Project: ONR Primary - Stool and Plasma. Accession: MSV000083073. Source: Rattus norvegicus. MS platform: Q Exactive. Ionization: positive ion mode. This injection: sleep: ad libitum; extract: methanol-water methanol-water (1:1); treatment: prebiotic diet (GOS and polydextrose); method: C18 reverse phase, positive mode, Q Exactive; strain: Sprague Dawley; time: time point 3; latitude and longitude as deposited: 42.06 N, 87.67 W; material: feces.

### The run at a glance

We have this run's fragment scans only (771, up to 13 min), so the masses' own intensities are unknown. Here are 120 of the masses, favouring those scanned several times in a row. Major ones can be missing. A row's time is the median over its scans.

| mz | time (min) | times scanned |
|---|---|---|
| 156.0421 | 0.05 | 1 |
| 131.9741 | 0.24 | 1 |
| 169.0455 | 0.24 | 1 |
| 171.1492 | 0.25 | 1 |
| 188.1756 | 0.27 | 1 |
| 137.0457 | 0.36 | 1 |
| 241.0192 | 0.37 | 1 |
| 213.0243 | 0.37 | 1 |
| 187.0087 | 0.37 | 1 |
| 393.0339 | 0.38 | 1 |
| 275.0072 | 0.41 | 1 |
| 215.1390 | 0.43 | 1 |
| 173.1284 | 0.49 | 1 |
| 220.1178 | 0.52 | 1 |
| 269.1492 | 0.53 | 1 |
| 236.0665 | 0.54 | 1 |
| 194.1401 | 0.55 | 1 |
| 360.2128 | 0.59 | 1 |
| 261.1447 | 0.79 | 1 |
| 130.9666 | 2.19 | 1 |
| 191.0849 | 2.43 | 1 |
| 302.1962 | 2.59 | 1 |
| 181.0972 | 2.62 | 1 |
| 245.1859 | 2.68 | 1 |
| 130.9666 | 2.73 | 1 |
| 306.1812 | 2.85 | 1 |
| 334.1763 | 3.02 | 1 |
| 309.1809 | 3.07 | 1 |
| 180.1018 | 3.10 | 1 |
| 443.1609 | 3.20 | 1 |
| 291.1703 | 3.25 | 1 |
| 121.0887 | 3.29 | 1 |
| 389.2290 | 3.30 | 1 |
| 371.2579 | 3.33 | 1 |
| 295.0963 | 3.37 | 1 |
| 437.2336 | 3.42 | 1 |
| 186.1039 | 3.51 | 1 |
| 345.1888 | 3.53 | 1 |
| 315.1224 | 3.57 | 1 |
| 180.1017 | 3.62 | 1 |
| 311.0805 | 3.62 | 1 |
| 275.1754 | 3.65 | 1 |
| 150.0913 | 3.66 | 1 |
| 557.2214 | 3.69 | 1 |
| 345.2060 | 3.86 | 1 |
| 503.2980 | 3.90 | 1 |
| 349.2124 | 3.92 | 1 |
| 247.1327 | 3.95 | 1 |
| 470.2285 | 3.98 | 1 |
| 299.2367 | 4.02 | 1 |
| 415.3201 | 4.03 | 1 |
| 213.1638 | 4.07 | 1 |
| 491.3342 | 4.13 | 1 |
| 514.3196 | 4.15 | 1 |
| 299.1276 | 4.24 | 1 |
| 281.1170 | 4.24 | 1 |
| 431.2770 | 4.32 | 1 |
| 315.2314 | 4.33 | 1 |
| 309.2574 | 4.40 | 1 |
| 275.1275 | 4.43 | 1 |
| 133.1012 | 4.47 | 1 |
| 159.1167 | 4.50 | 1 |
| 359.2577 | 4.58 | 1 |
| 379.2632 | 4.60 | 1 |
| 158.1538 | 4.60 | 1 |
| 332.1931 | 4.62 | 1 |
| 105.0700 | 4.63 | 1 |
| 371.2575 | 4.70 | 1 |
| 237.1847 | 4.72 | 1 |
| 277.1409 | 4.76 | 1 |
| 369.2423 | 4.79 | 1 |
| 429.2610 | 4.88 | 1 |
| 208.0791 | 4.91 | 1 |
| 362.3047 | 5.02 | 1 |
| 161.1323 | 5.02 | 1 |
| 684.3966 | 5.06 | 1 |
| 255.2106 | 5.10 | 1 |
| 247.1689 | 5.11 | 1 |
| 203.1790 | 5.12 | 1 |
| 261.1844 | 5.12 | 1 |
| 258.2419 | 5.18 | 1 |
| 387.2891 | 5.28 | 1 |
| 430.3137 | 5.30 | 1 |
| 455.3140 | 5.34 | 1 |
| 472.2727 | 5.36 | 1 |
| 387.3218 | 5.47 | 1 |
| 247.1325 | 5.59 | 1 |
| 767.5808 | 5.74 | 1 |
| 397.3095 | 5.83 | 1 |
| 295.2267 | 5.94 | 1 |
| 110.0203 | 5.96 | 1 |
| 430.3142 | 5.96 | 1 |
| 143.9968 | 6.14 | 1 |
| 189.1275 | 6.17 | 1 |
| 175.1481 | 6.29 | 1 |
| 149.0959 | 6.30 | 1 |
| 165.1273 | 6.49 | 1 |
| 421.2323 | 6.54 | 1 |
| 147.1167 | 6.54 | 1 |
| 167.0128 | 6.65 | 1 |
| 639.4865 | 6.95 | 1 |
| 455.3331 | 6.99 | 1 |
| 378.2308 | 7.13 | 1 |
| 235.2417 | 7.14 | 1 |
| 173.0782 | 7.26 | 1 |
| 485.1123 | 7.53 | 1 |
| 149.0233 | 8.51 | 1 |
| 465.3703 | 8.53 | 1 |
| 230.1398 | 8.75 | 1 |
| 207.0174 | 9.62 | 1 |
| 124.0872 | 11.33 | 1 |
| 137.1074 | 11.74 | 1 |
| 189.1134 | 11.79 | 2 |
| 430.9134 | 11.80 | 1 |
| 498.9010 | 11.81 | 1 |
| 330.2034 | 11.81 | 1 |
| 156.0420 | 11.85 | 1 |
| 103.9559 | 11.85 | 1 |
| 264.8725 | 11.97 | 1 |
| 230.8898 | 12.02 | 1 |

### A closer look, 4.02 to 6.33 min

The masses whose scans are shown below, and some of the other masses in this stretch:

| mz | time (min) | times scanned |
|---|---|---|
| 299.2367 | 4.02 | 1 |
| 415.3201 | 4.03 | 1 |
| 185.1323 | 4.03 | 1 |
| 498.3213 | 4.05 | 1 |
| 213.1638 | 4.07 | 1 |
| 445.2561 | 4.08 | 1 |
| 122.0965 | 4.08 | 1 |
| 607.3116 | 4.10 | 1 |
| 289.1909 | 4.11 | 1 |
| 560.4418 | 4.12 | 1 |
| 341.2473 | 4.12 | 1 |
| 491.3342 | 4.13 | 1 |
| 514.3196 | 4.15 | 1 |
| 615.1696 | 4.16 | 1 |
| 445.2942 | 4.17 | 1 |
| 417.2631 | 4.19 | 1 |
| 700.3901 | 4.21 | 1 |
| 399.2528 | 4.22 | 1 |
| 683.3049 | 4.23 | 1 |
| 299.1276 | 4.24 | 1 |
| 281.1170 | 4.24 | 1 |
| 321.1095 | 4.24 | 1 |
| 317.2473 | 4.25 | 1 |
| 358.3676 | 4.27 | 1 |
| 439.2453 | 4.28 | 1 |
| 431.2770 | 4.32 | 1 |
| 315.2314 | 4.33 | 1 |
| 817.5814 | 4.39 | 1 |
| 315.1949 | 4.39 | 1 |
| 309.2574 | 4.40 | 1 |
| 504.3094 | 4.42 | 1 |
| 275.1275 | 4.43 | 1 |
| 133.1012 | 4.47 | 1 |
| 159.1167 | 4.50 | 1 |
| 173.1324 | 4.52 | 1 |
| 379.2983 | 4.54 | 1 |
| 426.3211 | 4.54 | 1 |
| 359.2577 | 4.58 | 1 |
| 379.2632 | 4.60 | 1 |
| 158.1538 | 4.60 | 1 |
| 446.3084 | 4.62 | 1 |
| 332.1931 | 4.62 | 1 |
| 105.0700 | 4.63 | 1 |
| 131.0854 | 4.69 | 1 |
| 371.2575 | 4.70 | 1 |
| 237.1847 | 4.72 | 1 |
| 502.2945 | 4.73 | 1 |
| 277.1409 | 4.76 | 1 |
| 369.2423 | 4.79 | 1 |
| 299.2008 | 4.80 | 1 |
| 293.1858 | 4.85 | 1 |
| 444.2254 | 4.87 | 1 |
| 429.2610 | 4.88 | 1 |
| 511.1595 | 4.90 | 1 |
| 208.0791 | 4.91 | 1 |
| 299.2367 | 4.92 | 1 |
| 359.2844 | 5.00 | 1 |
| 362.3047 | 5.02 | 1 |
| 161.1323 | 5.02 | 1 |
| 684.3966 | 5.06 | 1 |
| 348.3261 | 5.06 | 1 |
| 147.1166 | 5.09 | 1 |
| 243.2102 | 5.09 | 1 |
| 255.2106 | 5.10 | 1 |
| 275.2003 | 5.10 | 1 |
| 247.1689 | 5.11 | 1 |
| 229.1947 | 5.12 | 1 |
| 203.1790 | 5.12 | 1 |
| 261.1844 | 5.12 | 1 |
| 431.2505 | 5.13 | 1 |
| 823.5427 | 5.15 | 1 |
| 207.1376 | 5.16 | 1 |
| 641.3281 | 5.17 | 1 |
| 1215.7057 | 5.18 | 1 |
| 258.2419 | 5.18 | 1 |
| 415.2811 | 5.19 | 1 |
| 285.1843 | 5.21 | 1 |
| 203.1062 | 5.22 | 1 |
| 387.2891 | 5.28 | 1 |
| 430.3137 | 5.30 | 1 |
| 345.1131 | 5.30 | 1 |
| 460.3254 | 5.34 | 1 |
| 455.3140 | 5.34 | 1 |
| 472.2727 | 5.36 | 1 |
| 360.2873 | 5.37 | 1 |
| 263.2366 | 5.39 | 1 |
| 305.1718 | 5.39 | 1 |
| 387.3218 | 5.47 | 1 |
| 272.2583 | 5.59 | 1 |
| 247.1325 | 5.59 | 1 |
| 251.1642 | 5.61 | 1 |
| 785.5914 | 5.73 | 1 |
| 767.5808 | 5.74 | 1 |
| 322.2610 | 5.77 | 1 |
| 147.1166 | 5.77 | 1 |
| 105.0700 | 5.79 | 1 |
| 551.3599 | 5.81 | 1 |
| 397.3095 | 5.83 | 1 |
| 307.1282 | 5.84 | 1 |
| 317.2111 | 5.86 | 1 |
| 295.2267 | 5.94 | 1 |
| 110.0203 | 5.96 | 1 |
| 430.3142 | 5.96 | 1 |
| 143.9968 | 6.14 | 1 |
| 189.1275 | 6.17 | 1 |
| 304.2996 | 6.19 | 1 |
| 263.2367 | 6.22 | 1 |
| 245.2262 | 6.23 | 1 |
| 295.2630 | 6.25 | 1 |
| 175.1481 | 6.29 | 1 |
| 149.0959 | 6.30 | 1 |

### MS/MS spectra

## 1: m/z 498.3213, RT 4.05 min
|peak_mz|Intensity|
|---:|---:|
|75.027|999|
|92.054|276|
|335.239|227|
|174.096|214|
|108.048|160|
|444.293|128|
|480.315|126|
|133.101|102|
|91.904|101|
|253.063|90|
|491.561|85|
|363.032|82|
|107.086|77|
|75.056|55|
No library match. No formula scored well. Fragments with one fitting formula: 133.101 C10H13+, 107.086 C8H11+.

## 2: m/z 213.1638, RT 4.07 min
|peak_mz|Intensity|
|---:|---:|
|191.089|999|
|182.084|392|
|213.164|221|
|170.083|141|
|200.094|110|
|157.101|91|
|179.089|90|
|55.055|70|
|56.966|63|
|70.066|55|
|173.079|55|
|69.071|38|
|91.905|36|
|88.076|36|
The ion is C16H21+. This scan alone may not settle the call. Some main peaks are unassigned, so the spectrum may be mixed.

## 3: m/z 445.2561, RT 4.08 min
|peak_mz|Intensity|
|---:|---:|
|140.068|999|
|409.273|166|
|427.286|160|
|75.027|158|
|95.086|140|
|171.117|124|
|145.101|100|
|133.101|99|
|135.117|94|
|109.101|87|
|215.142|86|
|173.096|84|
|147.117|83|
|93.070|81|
Best ion formula, uncertain: C24H38NaO6+. Some main peaks are unassigned, so the spectrum may be mixed.

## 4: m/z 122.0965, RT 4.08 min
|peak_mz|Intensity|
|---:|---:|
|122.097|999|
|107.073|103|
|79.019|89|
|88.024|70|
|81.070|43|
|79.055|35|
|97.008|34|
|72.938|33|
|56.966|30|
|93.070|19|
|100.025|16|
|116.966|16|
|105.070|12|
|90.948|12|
The ion is C8H12N+.

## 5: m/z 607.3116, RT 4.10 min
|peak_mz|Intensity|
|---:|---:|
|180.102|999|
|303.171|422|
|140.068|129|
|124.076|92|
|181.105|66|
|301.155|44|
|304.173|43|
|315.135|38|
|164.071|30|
Best ion formula, uncertain: C33H43N4O7+. Estimated probability 0.89.
Peak assignments: 124.076 C7H10NO+ | 180.102 C10H14NO2+ | 301.155 C17H21N2O3+ | 303.171 C17H23N2O3+

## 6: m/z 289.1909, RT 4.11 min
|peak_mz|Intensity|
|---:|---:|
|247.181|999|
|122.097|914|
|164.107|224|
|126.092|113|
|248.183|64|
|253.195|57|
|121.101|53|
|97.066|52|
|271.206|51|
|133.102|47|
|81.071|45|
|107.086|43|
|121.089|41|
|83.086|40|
The ion is C17H25N2O2+. Estimated probability 0.97.
Peak assignments: 81.071 C6H9+ | 97.066 C6H9O+ | 107.086 C8H11+ | 121.101 C9H13+ | 122.097 C8H12N+ | 126.092 C7H12NO+ | 133.102 C10H13+ | 164.107 C10H14NO+ | 247.181 C15H23N2O+ (loss of C2H2O)

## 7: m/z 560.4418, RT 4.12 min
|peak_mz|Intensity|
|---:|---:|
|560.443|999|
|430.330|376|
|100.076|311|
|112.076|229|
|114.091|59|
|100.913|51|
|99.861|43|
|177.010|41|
Likely formula C33H57N3O4 ([M+H]+, ion C33H58N3O4+). Estimated probability 0.76.
Ranked candidates for C33H57N3O4 [M+H]+: CC(=O)NCCCCNCCCNC(=O)CC=C(C)C1CCC2C3C(O)CC4CC(O)CCC4(C)C3CCC12C (in silico) 17% | other 83%
Peak assignments: 100.076 C5H10NO+ | 112.076 C6H10NO+ | 114.091 C6H12NO+ | 560.443 C33H58N3O4+ precursor

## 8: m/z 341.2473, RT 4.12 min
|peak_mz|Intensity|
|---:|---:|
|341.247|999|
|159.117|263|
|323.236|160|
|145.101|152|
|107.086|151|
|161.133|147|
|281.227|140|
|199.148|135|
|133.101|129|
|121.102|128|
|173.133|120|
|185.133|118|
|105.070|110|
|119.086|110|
Likely formula C23H36O4 ([M+H-2H2O]+, ion C23H33O2+). Estimated probability 0.84.
Ranked candidates for C23H36O4 [M+H-2H2O]+: CC(CC(=O)O)C1CCC2C3C=CC4CC(O)CCC4(C)C3CC(O)C12C 8% | CC(CC(=O)O)C1C=CC2C3C(O)CC4CC(O)CCC4(C)C3CCC12C (in silico) 3% | other 89%
Peak assignments: 105.070 C8H9+ | 107.086 C8H11+ | 119.086 C9H11+ | 121.102 C9H13+ | 133.101 C10H13+ | 145.101 C11H13+ | 159.117 C12H15+ | 161.133 C12H17+ | 173.133 C13H17+ | 185.133 C14H17+ | 199.148 C15H19+ | 281.227 C21H29+ (loss of C2H4O2) | 341.247 C23H33O2+ precursor

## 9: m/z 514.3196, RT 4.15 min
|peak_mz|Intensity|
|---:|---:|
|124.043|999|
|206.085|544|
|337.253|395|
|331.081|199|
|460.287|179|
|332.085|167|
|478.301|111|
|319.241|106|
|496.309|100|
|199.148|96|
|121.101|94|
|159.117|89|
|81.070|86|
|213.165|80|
[M+H]+ of C27H47NO6S; a weak lead is CC(CCC(=O)NCCS(C)(=O)=O)C1CCC2C3C(O)CC4CC(O)CCC4(C)C3CC(O)C12C or something close to it. Estimated probability 0.51.
Ranked candidates for C27H47NO6S [M+H]+: CC(CCC(=O)NCCS(C)(=O)=O)C1CCC2C3C(O)CC4CC(O)CCC4(C)C3CC(O)C12C 25% | CC(CCC(=O)NCCS(C)(=O)=O)C1CCC2C3C(O)C(O)C4CC(O)CCC4(C)C3CCC12C (in silico) 6% | other 69%
Peak assignments: 81.070 C6H9+ | 121.101 C9H13+ | 124.043 C3H10NO2S+ | 159.117 C12H15+ | 199.148 C15H19+ | 206.085 C8H16NO3S+ | 213.165 C16H21+ | 337.253 C24H33O+ | 496.309 C27H46NO5S+ (loss of H2O)

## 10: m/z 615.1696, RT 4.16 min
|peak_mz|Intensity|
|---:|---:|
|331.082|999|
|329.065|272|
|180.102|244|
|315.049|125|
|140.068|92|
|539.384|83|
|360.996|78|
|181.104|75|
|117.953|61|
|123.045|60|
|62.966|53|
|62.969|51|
Best ion formula, uncertain: C30H31O14+. This scan alone may not settle the call. Estimated probability 0.74.
Peak assignments: 123.045 C7H7O2+ | 329.065 C17H13O7+ | 331.082 C17H15O7+

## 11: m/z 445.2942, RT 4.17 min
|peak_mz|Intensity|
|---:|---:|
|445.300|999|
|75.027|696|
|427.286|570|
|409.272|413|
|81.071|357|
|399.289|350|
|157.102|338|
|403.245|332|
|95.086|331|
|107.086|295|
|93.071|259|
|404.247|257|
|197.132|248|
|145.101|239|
The ion is C27H41O5+. Estimated probability 0.97.
Peak assignments: 81.071 C6H9+ | 93.071 C7H9+ | 95.086 C7H11+ | 107.086 C8H11+ | 145.101 C11H13+ | 157.102 C12H13+ | 399.289 C26H39O3+ (loss of CH2O2) | 427.286 C27H39O4+ (loss of H2O) | 445.300 C27H41O5+ precursor

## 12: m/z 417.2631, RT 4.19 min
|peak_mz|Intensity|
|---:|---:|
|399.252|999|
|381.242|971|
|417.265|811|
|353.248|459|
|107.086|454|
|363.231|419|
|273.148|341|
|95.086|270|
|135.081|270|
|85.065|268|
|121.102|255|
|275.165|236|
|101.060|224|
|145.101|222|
The ion is C25H37O5+. Estimated probability 1.00.
Peak assignments: 85.065 C5H9O+ | 95.086 C7H11+ | 101.060 C5H9O2+ | 107.086 C8H11+ | 121.102 C9H13+ | 135.081 C9H11O+ | 145.101 C11H13+ | 273.148 C17H21O3+ | 275.165 C17H23O3+ | 353.248 C24H33O2+ (loss of CH2O2 + H2O) | 381.242 C25H33O3+ (loss of 2 H2O) | 417.265 C25H37O5+ precursor

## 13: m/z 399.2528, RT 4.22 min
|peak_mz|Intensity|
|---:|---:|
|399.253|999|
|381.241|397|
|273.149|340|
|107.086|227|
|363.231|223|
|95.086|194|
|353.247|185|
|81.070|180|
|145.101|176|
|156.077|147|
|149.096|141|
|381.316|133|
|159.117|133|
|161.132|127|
The ion is C25H35O4+. Estimated probability 1.00.
Peak assignments: 81.070 C6H9+ | 95.086 C7H11+ | 107.086 C8H11+ | 145.101 C11H13+ | 149.096 C10H13O+ | 159.117 C12H15+ | 161.132 C12H17+ | 273.149 C17H21O3+ | 353.247 C24H33O2+ (loss of CH2O2) | 399.253 C25H35O4+ precursor

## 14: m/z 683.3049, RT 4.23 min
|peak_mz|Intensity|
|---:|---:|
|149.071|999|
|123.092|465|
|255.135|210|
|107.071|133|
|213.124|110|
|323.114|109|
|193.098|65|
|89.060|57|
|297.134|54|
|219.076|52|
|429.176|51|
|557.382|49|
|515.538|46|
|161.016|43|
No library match. Ranked ion formulas (unconfirmed): C31H48N4O11P+, score 0.09. Fragments with one fitting formula: 123.092 C7H11N2+, 107.071 C4H11O3+.

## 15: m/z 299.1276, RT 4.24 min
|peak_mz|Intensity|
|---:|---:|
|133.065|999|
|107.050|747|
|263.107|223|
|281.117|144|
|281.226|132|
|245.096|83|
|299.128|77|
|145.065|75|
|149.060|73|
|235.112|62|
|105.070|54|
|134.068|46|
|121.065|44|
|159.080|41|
Putatively Enterolactone (C18H18O4, [M+H]+): O=C1OCC(Cc2cccc(O)c2)C1Cc1cccc(O)c1 Stereochemistry is not determined.
Peak assignments: 105.070 C8H9+ | 107.050 C7H7O+ (*Cc1cccc(O)c1) | 121.065 C8H9O+ | 133.065 C9H9O+ | 145.065 C10H9O+ | 149.060 C9H9O2+ | 159.080 C11H11O+ | 235.112 C17H15O+ (loss of CH2O2 + H2O) | 245.096 C18H13O+ (loss of 3 H2O) | 263.107 C18H15O2+ (loss of 2 H2O) | 281.117 C18H17O3+ (loss of H2O) | 299.128 C18H19O4+ precursor

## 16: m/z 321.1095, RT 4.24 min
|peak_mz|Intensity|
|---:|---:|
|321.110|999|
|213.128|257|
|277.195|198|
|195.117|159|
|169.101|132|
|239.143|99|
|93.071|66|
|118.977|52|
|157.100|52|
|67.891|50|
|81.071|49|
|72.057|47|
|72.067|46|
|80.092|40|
Comes out with scan 15, and together they fit one molecule, C18H18O4, as [M+H]+ there and [M+Na]+ here. [M+Na]+ of C18H18O4, probably Enterolactone, O=C1OCC(Cc2cccc(O)c2)C1Cc1cccc(O)c1. This ion alone may not settle the call. Estimated probability 0.70.
Peak assignments: 81.071 C6H9+ | 93.071 C7H9+ | 169.101 C13H13+ | 195.117 C15H15+ | 213.128 C15H17O+ | 321.110 C18H18NaO4+ precursor

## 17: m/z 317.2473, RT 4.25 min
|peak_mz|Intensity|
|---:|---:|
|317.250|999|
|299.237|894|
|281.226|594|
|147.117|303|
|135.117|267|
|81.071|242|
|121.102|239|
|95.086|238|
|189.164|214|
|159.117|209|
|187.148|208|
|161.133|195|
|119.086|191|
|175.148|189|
[M+H]+ of C21H32O2. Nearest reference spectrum pregnenolone, CC(=O)C1CCC2C3CC=C4CC(O)CCC4(C)C3CCC12C; the fit is partial, so an isomer is as likely.
Peak assignments: 81.071 C6H9+ | 95.086 C7H11+ | 119.086 C9H11+ | 121.102 C9H13+ | 135.117 C10H15+ | 147.117 C11H15+ | 159.117 C12H15+ | 161.133 C12H17+ | 175.148 C13H19+ | 187.148 C14H19+ | 281.226 C21H29+ (loss of 2 H2O) | 299.237 C21H31O+ (loss of H2O) | 317.250 C21H33O2+ precursor

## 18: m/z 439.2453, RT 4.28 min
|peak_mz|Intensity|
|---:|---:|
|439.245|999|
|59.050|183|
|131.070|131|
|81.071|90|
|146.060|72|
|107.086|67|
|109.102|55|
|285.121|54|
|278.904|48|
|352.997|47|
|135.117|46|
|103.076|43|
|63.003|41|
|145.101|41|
The ion is C25H36NaO5+. This ion alone may not settle the call. Estimated probability 0.98.
Peak assignments: 59.050 C3H7O+ | 81.071 C6H9+ | 103.076 C5H11O2+ | 107.086 C8H11+ | 109.102 C8H13+ | 131.070 C6H11O3+ | 135.117 C10H15+ | 145.101 C11H13+ | 439.245 C25H36NaO5+ precursor

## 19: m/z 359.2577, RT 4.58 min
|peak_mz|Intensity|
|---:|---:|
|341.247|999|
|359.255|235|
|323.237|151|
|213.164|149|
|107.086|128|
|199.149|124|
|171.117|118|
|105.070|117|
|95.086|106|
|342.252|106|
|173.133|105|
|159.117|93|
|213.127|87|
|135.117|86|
[M+H-2H2O]+ of C23H38O5; best candidate, uncertain: Norcholic acid, CC(CC(=O)O)C1CCC2C3C(O)CC4CC(O)CCC4(C)C3CC(O)C12C. Estimated probability 0.52. Class: Steroids and steroid derivatives.
Ranked candidates for C23H38O5 [M+H-2H2O]+: Norcholic acid, CC(CC(=O)O)C1CCC2C3C(O)CC4CC(O)CCC4(C)C3CC(O)C12C 52% | Noravicholic acid, CC(CC(=O)O)C1C(O)CC2C3C(O)CC4CC(O)CCC4(C)C3CCC21C 5% | other 43%
Peak assignments: 95.086 C7H11+ | 105.070 C8H9+ | 107.086 C8H11+ | 135.117 C10H15+ | 159.117 C12H15+ | 171.117 C13H15+ | 173.133 C13H17+ | 199.149 C15H19+ | 213.127 C15H17O+ | 213.164 C16H21+ | 323.237 C23H31O+ (loss of 2 H2O) | 341.247 C23H33O2+ (loss of H2O) | 359.255 C23H35O3+ precursor

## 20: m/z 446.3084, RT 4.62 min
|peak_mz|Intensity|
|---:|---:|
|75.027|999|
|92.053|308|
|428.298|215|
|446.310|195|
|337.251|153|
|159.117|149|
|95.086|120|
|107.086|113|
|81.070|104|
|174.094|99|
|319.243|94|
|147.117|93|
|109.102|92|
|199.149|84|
Best ion formula, uncertain: C27H44NO2S+. Estimated probability 0.72.
Ranked candidates: CSCCNC(=O)CCC(C)C1CCC2C3C(O)C(O)C4CC(O)CCC4(C)C3CCC12C as [M+H-2H2O]+ 17% | CSCCNC(=O)CCC(C)C1CCC2C3C(O)CC4CC(=O)CCC4(C)C3CCC12C as [M+H-H2O]+ (in silico) 6% | other 77%
Peak assignments: 75.027 C3H7S+ | 81.070 C6H9+ | 92.053 C3H10NS+ | 95.086 C7H11+ | 107.086 C8H11+ | 109.102 C8H13+ | 147.117 C11H15+ | 159.117 C12H15+ | 174.094 C8H16NOS+ | 199.149 C15H19+ | 319.243 C24H31+ | 428.298 C27H42NOS+ (loss of H2O) | 446.310 C27H44NO2S+ precursor

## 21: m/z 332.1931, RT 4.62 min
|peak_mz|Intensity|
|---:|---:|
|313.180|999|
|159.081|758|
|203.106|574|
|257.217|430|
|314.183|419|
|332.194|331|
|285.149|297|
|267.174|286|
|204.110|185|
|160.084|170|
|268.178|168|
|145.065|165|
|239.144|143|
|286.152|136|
[M+H]+ of C20H26O4; a weak lead is 15-Hydroxy-7-oxodehydroabietic acid, CC(C)(O)c1ccc2c(c1)C(=O)CC1C(C)(C(=O)O)CCCC21C or something close to it. Estimated probability 0.65. Class: Prenol lipids. What was isolated is the M+1 isotope of that ion.

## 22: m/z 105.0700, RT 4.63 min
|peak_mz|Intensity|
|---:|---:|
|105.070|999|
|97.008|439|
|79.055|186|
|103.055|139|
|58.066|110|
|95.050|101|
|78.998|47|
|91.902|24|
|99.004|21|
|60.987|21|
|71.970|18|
The ion is C8H9+.

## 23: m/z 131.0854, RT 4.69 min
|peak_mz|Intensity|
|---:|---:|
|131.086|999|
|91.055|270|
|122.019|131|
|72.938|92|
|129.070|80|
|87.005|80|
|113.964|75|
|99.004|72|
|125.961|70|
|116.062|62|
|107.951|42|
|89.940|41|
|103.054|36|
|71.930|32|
The ion is C10H11+. This scan alone may not settle the call.

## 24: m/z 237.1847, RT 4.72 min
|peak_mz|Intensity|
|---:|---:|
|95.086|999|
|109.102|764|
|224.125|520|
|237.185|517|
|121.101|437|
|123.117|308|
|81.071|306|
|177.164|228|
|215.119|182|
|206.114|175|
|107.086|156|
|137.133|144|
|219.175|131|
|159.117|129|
Likely formula C15H24O2 ([M+H]+, ion C15H25O2+). Estimated probability 0.73.
Ranked candidates for C15H24O2 [M+H]+: farnesoic acid, CC(C)=CCCC(C)=CCCC(C)=CC(=O)O 10% | CC1=C(CC2CC(=O)OC2C)C(C)(C)CCC1 3% | 3,5,6,10-tetramethylundeca-2,4,9-trienoic acid, CC(C)=CCCC(C)C(C)=CC(C)=CC(=O)O 3% | other 84%
Peak assignments: 81.071 C6H9+ | 95.086 C7H11+ | 107.086 C8H11+ | 109.102 C8H13+ | 121.101 C9H13+ | 123.117 C9H15+ | 137.133 C10H17+ | 159.117 C12H15+ | 177.164 C13H21+ (loss of C2H4O2) | 219.175 C15H23O+ (loss of H2O) | 237.185 C15H25O2+ precursor

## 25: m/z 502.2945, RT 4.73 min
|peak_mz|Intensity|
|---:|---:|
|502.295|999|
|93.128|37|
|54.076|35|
Best ion formula, uncertain: C27H45NNaO4S+. This ion alone may not settle the call.

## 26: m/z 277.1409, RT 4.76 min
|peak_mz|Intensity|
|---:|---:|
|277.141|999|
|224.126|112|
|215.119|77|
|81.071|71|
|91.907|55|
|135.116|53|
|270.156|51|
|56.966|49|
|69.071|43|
Best ion formula, uncertain: C14H22NaO4+. This scan alone may not settle the call.

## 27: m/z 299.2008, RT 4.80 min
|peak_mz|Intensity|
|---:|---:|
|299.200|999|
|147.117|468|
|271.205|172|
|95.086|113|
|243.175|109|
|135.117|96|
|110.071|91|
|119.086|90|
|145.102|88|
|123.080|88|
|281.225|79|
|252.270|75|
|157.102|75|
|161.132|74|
Best ion formula, uncertain: C20H27O2+. Estimated probability 0.81.
Peak assignments: 95.086 C7H11+ | 119.086 C9H11+ | 123.080 C8H11O+ | 135.117 C10H15+ | 145.102 C11H13+ | 147.117 C11H15+ | 157.102 C12H13+ | 161.132 C12H17+ | 243.175 C17H23O+ (loss of C3H4O) | 271.205 C19H27O+ (loss of CO) | 299.200 C20H27O2+ precursor

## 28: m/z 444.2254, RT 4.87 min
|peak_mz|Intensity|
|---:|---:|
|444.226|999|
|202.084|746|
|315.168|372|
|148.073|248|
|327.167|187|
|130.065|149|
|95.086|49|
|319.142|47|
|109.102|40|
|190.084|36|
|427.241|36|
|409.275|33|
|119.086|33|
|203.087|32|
Best ion formula, uncertain: C25H31N3NaO3+. Estimated probability 0.89.
Peak assignments: 95.086 C7H11+ | 109.102 C8H13+ | 119.086 C9H11+ | 130.065 C9H8N+ | 148.073 C7H11NNaO+ | 190.084 C9H13NNaO2+ | 202.084 C10H13NNaO2+ | 315.168 C16H24N2NaO3+ | 319.142 C18H20N2NaO2+ | 444.226 C25H31N3NaO3+ precursor

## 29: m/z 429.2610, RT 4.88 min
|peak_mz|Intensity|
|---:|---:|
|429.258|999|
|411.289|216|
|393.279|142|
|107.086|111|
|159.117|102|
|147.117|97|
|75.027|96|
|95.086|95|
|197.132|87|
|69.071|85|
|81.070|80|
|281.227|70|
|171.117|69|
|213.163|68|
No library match. No formula scored well. Fragments with one fitting formula: 171.117 C13H15+, 159.117 C12H15+, 107.086 C8H11+, 95.086 C7H11+, 81.070 C6H9+.

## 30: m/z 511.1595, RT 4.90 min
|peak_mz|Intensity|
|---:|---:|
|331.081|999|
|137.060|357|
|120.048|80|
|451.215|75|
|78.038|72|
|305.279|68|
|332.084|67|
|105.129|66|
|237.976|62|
Likely formula C27H26O10 ([M+H]+, ion C27H27O10+).

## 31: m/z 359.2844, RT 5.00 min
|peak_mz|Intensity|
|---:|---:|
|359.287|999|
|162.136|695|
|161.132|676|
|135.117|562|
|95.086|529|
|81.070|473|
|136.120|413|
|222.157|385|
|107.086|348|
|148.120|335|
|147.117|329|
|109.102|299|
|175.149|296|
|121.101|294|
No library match. No formula scored well. Fragments with one fitting formula: 147.117 C11H15+, 135.117 C10H15+, 121.101 C9H13+, 109.102 C8H13+, 107.086 C8H11+, 95.086 C7H11+, 81.070 C6H9+.

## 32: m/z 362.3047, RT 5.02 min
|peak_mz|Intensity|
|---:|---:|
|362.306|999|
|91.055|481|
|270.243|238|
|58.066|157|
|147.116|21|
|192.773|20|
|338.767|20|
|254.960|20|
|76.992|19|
Likely C[N+](C)(CCCCCCCCCCCCCC(=O)O)Cc1ccccc1 or a close isomer (C23H40NO2, [M]+). Estimated probability 0.76. Class: Benzene and substituted derivatives.
Peak assignments: 58.066 C3H8N+ | 91.055 C7H7+ | 147.116 C11H15+ | 270.243 C16H32NO2+ (loss of C7H8) | 362.306 C23H40NO2+ precursor

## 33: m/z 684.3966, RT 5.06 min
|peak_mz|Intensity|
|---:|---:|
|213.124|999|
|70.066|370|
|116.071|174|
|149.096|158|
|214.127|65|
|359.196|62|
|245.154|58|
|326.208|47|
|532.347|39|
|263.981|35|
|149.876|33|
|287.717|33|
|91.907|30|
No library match. No formula scored well. Fragments with one fitting formula: 149.096 C10H13O+, 116.071 C5H10NO2+.

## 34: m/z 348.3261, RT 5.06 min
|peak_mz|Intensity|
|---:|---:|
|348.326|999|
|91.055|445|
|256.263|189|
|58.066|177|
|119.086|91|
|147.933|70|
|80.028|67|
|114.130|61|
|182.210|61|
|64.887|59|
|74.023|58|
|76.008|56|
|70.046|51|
The ion is C23H42NO+. Estimated probability 0.97. Class: Benzene and substituted derivatives. This scan alone may not settle the call.
Peak assignments: 58.066 C3H8N+ | 91.055 C7H7+ | 119.086 C9H11+ | 256.263 C16H34NO+ (loss of C7H8) | 348.326 C23H42NO+ precursor

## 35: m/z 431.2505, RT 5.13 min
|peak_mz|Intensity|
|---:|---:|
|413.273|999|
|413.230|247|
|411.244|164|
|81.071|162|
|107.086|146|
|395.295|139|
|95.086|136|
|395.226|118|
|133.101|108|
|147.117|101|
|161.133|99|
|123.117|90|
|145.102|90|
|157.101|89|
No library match. No formula scored well. Fragments with one fitting formula: 161.133 C12H17+, 157.101 C12H13+, 147.117 C11H15+, 145.102 C11H13+, 133.101 C10H13+, 123.117 C9H15+, 107.086 C8H11+, 95.086 C7H11+, 81.071 C6H9+.

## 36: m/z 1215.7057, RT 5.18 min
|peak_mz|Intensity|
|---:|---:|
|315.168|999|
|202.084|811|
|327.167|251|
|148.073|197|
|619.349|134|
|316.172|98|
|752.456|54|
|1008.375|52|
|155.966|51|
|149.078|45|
Best ion formula, uncertain: C66H96N8NaO12+. Estimated probability 0.88.
Peak assignments: 148.073 C7H11NNaO+ | 327.167 C14H23N4O5+

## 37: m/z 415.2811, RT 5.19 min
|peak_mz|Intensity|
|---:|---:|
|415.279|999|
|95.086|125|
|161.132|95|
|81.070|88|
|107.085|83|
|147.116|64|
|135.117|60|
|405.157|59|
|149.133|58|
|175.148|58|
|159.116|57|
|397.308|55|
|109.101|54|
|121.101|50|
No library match. No formula scored well. Fragments with one fitting formula: 149.133 C11H17+, 135.117 C10H15+, 121.101 C9H13+, 107.085 C8H11+, 95.086 C7H11+, 81.070 C6H9+.

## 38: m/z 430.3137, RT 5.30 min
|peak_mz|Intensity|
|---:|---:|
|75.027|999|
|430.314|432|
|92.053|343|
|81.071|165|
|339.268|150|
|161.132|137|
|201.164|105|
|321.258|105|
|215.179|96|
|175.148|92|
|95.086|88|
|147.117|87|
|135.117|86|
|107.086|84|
Likely formula C27H47NO3S ([M+H-2H2O]+, ion C27H44NOS+). Estimated probability 0.80.
Ranked candidates for C27H47NO3S [M+H-2H2O]+: CSCCNC(=O)CCC(C)C1CCC2C3C(O)CC4CC(O)CCC4(C)C3CCC12C 24% | CSCCNC(=O)CCC(C)C1CCC2C3CC(O)C4CC(O)CCC4(C)C3CCC12C (in silico) 11% | CSCCNC(=O)CCC(C)C1CCC2C3CCC4CC(O)CCC4(C)C3CC(O)C12C 4% | other 61%
Peak assignments: 75.027 C3H7S+ | 81.071 C6H9+ | 92.053 C3H10NS+ | 95.086 C7H11+ | 107.086 C8H11+ | 135.117 C10H15+ | 147.117 C11H15+ | 161.132 C12H17+ | 175.148 C13H19+ | 201.164 C15H21+ | 215.179 C16H23+ | 321.258 C24H33+ | 430.314 C27H44NOS+ precursor

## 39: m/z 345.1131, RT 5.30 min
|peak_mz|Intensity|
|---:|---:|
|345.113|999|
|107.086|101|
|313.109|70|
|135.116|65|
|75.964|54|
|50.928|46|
Best ion formula, uncertain: C16H23Cl2N2O2+. This scan alone may not settle the call.

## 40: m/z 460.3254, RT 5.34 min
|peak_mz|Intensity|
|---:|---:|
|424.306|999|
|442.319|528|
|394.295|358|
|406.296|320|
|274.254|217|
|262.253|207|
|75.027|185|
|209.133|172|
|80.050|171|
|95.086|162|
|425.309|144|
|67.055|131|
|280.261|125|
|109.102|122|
Best ion formula, uncertain: C24H46NO7+. This scan alone may not settle the call. Estimated probability 0.88.
Peak assignments: 67.055 C5H7+ | 80.050 C5H6N+ | 95.086 C7H11+ | 109.102 C8H13+ | 209.133 C16H17+ | 262.253 C18H32N+ | 406.296 C24H40NO4+ (loss of 3 H2O) | 424.306 C24H42NO5+ (loss of 2 H2O)

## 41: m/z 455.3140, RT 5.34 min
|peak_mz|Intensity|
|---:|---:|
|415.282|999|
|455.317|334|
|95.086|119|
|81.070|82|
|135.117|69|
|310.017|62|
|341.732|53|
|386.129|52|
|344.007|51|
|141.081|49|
Best ion formula, uncertain: C29H43O4+. This scan alone may not settle the call.

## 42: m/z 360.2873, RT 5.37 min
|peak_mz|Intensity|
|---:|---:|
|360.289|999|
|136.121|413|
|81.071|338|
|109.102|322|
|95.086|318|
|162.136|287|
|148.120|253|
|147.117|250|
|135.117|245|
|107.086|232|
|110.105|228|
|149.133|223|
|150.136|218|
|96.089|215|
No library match. No formula scored well. Fragments with one fitting formula: 149.133 C11H17+, 147.117 C11H15+, 135.117 C10H15+, 109.102 C8H13+, 107.086 C8H11+, 95.086 C7H11+, 81.071 C6H9+.

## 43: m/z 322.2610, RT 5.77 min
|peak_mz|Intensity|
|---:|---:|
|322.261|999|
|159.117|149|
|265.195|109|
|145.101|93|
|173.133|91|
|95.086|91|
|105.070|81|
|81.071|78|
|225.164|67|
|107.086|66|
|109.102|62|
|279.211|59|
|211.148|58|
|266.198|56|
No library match. No formula scored well. Precursor loses C4H8 to 266.198. Fragments with one fitting formula: 109.102 C8H13+, 107.086 C8H11+, 105.070 C8H9+, 95.086 C7H11+, 81.071 C6H9+.

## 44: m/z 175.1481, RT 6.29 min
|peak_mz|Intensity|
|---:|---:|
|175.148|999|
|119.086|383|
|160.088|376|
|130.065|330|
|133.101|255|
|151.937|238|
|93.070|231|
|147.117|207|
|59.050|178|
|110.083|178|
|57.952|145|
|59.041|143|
Best ion formula, uncertain: C13H19+.

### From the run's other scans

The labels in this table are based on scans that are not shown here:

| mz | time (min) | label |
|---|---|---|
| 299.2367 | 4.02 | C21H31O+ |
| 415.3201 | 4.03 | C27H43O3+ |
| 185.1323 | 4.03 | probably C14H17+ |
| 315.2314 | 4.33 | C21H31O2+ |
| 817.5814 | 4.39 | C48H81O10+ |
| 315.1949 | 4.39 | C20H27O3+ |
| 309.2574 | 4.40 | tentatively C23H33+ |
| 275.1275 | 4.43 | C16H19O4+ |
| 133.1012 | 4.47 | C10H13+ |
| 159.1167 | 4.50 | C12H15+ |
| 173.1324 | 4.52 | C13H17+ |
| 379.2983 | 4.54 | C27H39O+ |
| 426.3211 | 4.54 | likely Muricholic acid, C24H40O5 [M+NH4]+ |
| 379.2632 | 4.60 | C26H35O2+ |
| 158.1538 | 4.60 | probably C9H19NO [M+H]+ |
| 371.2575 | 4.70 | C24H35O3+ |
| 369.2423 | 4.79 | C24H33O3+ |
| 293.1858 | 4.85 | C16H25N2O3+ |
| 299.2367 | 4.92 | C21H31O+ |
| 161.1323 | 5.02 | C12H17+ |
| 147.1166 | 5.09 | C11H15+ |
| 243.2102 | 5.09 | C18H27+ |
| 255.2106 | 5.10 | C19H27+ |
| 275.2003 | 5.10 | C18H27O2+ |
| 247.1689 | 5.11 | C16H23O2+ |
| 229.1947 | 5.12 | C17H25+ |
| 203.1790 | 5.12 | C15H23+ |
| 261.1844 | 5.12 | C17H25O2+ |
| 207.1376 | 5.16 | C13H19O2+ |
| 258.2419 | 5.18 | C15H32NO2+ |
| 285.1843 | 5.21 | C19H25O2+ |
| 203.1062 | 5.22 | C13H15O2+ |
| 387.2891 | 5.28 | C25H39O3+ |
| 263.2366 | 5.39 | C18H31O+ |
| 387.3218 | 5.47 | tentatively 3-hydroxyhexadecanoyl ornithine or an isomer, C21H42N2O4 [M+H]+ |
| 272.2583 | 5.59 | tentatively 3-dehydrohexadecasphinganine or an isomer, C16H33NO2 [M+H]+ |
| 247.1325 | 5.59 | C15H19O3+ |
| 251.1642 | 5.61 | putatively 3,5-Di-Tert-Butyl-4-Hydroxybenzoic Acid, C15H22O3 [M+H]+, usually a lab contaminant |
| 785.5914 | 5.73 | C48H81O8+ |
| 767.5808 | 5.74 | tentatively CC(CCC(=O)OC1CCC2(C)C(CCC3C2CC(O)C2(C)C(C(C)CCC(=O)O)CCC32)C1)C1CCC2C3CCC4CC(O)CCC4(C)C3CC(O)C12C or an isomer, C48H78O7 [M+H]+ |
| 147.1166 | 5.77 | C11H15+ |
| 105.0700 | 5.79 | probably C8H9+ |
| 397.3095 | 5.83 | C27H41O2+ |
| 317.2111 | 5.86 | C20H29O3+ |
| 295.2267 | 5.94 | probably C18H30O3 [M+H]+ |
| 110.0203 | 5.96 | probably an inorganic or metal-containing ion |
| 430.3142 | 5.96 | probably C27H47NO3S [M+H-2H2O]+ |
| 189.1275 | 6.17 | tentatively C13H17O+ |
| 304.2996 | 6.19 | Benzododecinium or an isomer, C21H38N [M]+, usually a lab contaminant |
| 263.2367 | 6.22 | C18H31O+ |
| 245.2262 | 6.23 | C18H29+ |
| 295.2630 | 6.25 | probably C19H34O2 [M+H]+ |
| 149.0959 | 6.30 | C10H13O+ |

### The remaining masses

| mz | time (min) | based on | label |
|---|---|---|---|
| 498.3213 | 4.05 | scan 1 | unknown |
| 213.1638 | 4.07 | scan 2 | probably C16H21+ (the spectrum may be mixed) |
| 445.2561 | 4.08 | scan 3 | tentatively C24H38NaO6+ (the spectrum may be mixed) |
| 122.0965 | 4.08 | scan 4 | probably C8H12N+ |
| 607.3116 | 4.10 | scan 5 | tentatively C33H43N4O7+ |
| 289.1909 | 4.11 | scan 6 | C17H25N2O2+ |
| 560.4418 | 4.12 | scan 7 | probably C33H57N3O4 [M+H]+ |
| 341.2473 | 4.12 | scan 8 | probably C23H36O4 [M+H-2H2O]+ |
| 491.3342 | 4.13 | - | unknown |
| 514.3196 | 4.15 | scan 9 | tentatively CC(CCC(=O)NCCS(C)(=O)=O)C1CCC2C3C(O)CC4CC(O)CCC4(C)C3CC(O)C12C or an isomer, C27H47NO6S [M+H]+ |
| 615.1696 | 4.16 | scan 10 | tentatively C30H31O14+ |
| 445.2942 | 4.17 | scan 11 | C27H41O5+ |
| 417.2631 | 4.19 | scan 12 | C25H37O5+ |
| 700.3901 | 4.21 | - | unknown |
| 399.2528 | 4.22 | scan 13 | C25H35O4+ |
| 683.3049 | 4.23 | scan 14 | unknown |
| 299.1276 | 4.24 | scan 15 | putatively Enterolactone, C18H18O4 [M+H]+ |
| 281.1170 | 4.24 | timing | probably [M+H-H2O]+ of the molecule that gives 299.1276 (putatively Enterolactone) |
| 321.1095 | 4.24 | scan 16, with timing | probably [M+Na]+ of the molecule that gives 299.1276 (putatively Enterolactone) |
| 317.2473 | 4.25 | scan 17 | tentatively pregnenolone or an isomer, C21H32O2 [M+H]+ |
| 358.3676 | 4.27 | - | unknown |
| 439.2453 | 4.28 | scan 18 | probably C25H36NaO5+ |
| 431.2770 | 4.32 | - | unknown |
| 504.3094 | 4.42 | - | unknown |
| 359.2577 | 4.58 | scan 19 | tentatively Norcholic acid, C23H38O5 [M+H-2H2O]+ |
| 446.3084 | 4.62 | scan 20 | tentatively C27H44NO2S+ |
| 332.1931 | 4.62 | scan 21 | perhaps an isotope peak of C20H27O4+ |
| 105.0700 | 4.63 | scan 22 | probably C8H9+ |
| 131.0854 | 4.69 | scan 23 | probably C10H11+ |
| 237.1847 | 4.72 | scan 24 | probably C15H24O2 [M+H]+ |
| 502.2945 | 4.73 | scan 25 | tentatively C27H45NNaO4S+ |
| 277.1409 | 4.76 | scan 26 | tentatively C14H22NaO4+ |
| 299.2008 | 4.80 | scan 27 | tentatively C20H27O2+ |
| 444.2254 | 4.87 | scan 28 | tentatively C25H31N3NaO3+ |
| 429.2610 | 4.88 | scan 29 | unknown |
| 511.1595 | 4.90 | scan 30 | probably C27H26O10 [M+H]+ |
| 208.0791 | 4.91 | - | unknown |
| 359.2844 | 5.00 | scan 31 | unknown |
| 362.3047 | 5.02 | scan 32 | likely C[N+](C)(CCCCCCCCCCCCCC(=O)O)Cc1ccccc1 or an isomer, C23H40NO2 [M]+ |
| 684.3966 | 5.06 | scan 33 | unknown |
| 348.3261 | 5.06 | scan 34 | probably C23H42NO+ |
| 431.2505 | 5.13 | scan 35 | unknown |
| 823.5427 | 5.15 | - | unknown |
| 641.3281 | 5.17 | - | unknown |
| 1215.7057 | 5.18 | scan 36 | tentatively C66H96N8NaO12+ |
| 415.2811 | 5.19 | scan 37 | unknown |
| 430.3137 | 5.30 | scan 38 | probably C27H47NO3S [M+H-2H2O]+ |
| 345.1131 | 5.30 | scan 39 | tentatively C16H23Cl2N2O2+ |
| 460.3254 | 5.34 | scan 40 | tentatively C24H46NO7+ |
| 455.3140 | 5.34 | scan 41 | tentatively C29H43O4+ |
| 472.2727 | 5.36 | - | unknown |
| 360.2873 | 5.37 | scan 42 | unknown |
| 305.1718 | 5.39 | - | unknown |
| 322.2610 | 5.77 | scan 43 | unknown |
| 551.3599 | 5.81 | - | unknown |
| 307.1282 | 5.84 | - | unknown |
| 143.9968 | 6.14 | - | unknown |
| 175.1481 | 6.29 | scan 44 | tentatively C13H19+ |

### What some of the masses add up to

- At 4.24 min, 3 masses probably come from one molecule, putatively Enterolactone (C18H18O4): 299.1276 [M+H]+, 321.1095 [M+Na]+ and 281.1170 [M+H-H2O]+.